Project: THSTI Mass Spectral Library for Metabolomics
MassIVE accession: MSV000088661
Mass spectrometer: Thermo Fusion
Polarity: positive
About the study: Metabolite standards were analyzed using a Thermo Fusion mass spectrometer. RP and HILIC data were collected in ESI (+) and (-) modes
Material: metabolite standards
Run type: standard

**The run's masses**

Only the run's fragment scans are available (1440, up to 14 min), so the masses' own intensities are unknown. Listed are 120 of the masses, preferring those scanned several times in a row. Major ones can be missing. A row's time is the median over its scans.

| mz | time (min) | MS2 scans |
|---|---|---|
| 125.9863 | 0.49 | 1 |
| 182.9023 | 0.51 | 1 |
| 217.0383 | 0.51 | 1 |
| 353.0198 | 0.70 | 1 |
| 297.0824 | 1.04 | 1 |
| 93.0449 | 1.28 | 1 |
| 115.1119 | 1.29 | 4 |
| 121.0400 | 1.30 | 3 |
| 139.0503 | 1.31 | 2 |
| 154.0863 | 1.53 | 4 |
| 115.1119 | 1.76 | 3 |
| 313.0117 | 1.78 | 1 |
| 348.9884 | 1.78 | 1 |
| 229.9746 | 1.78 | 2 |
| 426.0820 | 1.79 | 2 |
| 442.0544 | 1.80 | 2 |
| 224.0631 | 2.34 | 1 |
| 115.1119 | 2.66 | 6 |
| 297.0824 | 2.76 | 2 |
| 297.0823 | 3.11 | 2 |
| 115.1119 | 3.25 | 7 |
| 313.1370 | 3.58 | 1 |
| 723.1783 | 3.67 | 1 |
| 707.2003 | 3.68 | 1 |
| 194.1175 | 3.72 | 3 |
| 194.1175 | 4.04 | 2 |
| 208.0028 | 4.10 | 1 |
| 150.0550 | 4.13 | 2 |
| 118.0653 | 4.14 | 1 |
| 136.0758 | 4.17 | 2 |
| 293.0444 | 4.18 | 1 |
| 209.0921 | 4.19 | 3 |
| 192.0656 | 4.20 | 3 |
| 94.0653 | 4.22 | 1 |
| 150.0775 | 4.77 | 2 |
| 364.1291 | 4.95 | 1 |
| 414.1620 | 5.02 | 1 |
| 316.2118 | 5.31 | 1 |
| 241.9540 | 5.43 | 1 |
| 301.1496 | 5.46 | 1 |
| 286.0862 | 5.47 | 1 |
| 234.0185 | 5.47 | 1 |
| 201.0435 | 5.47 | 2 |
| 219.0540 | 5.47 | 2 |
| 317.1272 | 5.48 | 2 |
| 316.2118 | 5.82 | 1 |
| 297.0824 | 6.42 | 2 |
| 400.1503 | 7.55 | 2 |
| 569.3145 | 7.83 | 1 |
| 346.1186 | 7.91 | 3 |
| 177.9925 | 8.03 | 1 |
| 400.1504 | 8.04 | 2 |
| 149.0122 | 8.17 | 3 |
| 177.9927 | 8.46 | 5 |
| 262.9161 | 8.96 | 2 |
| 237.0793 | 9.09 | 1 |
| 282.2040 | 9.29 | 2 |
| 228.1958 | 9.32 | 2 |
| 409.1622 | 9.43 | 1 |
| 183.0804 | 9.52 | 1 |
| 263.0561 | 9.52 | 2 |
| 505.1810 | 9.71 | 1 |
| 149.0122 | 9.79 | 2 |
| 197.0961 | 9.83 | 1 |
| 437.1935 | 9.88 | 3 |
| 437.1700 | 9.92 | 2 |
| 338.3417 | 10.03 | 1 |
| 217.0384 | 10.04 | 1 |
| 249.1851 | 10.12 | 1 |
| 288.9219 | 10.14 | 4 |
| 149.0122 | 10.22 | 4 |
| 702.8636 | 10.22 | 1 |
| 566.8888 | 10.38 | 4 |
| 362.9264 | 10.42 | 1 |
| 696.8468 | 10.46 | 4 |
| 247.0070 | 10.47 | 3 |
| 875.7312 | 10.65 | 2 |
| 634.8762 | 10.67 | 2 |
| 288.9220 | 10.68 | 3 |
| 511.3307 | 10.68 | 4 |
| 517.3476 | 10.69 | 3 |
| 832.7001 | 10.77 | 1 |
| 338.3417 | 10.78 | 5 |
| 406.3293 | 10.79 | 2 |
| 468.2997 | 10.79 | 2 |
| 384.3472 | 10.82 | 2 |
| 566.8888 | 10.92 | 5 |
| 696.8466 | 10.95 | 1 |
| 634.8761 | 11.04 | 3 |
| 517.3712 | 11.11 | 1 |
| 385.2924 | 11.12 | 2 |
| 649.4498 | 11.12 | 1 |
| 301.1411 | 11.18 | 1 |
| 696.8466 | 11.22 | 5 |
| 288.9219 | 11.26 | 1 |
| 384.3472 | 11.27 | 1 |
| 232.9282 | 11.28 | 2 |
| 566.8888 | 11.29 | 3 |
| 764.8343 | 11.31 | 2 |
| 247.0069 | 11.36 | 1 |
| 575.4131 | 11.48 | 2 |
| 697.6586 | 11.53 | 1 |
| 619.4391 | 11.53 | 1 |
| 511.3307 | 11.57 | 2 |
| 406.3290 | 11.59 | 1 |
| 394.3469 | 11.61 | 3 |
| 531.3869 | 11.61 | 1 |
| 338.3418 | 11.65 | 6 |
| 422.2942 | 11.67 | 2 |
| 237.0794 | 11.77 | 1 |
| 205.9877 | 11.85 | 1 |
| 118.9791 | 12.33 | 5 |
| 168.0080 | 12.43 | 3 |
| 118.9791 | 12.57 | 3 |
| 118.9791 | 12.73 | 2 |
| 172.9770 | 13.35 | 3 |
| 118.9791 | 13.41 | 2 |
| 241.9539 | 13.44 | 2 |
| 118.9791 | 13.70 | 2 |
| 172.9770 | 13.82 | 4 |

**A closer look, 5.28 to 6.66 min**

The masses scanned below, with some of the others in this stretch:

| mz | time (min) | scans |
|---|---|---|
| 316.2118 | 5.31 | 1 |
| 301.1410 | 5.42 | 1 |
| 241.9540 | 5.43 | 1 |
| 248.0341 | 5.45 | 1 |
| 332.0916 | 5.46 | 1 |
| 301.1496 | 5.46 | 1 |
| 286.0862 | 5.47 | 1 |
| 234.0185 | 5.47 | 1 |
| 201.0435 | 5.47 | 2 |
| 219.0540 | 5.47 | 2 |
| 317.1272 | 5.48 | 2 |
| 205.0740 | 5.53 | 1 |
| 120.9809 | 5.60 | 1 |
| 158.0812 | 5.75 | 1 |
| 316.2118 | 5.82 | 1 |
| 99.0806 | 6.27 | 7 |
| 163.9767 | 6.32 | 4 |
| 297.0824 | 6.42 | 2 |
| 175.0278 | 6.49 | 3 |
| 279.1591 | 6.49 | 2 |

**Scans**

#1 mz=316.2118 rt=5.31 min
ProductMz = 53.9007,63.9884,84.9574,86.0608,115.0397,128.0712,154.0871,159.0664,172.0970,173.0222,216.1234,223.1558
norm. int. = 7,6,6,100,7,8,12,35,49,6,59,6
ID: Best ion formula, uncertain: C16H30NO5+.
Peaks:
- 216.1234 C10H18NO4+ (C6H12O lost)
- 172.0970 C8H14NO3+ (C8H16O2 lost)
- 159.0664 C7H11O4+ (C9H19NO lost)
- 154.0871 C8H12NO2+ (C8H18O3 lost)
- 128.0712 C6H10NO2+ (C10H20O3 lost)
- 115.0397 C5H7O3+
- 86.0608 C4H8NO+

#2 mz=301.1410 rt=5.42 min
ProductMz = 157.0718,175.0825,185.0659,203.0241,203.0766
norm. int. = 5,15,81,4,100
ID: The ion is C16H22NaO4+. Another ion of the same compound would help confirm this. Much of the strong signal is not assigned to this ion.

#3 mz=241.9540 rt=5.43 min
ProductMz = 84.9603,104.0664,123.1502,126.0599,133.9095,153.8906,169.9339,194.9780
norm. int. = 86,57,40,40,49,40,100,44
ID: Reads as inorganic or metal-containing ion.

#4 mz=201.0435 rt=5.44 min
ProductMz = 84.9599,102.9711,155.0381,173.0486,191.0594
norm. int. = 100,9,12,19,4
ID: Reads as inorganic or metal-containing ion.

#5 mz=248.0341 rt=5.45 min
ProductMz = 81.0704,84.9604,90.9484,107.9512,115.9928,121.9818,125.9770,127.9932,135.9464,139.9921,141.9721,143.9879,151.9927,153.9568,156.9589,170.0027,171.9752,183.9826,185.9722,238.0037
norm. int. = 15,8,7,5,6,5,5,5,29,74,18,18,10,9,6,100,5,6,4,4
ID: Ranked ion formulas (unconfirmed): C7H10N3O5S+, score 0.09. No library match.

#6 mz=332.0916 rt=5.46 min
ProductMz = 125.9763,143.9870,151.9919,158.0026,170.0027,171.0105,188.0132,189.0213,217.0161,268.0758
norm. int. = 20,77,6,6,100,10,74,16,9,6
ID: Ranked ion formulas (unconfirmed): C12H18N3O6S+, score 0.44. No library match.

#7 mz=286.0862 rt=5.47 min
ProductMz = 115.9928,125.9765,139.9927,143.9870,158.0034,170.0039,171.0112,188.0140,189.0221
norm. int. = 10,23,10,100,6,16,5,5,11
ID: Ranked ion formulas (unconfirmed): C11H16N3O4S+, score 0.27. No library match.

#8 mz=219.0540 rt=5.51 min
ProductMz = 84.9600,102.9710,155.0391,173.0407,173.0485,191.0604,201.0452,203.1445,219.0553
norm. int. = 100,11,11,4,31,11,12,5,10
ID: Reads as calcium adduct ion (CaC7H15O5+).

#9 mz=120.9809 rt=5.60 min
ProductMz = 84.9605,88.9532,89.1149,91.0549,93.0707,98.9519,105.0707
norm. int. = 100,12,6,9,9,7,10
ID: Reads as inorganic or metal-containing ion.

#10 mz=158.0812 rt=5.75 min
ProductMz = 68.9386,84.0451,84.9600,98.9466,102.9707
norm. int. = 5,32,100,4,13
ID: C7H12NO3+; most likely C7H11NO3 as [M+H]+. No structure assigned. Much of the strong signal is not assigned to this ion.

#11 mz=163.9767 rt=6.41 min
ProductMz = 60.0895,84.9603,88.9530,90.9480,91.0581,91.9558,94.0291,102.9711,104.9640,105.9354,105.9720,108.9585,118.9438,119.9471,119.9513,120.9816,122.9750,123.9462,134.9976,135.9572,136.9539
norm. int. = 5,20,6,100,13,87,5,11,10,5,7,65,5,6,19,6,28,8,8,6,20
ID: Reads as inorganic or metal-containing ion.

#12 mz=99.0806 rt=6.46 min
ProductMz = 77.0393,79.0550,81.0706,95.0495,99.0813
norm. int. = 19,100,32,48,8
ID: C6H11O+; most likely C6H10O as [M+H]+. No structure assigned.

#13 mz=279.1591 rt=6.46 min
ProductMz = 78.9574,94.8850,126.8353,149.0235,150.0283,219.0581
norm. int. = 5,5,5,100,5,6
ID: [M+H]+ of C16H22O4; a weak lead is Dibutyl phthalate, CCCCOC(=O)c1ccccc1C(=O)OCCCC or something close to it. Class: Benzene and substituted derivatives.
Peaks:
- 149.0235 C8H5O3+ (C8H18O lost)

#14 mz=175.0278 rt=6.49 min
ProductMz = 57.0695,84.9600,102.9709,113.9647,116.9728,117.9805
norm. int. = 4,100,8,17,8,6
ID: Reads as inorganic or metal-containing ion. A better scan would help confirm this.

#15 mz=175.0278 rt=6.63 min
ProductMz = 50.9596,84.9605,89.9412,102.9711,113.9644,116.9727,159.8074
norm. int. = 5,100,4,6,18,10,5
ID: Reads as inorganic or metal-containing ion.

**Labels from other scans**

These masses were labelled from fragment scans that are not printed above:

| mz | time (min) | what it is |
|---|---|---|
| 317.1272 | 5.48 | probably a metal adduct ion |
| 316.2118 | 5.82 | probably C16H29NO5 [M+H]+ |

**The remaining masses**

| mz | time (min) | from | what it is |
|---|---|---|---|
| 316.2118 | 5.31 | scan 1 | tentatively C16H30NO5+ |
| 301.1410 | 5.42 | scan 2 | probably C16H22NaO4+ (the spectrum may be mixed) |
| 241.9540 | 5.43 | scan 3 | probably an inorganic or metal-containing ion |
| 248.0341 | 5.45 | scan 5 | unknown |
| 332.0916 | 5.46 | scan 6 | unknown |
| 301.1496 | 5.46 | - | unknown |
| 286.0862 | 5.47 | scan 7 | unknown |
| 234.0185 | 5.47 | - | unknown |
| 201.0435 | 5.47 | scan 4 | probably an inorganic or metal-containing ion |
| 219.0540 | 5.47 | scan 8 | probably a calcium adduct ion |
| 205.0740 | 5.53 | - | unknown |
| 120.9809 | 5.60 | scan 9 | probably an inorganic or metal-containing ion |
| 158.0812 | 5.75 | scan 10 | probably C7H11NO3 [M+H]+ (the spectrum may be mixed) |
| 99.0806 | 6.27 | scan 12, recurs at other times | probably C6H10O [M+H]+ (perhaps background, or a peak's tail) |
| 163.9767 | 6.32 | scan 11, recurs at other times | probably an inorganic or metal-containing ion (perhaps background, or a peak's tail) |
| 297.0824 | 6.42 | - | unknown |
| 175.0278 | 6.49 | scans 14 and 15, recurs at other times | probably an inorganic or metal-containing ion (perhaps background, or a peak's tail) |
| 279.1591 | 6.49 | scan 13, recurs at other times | tentatively Dibutyl phthalate or an isomer, C16H22O4 [M+H]+, usually a lab contaminant (perhaps background, or a peak's tail) |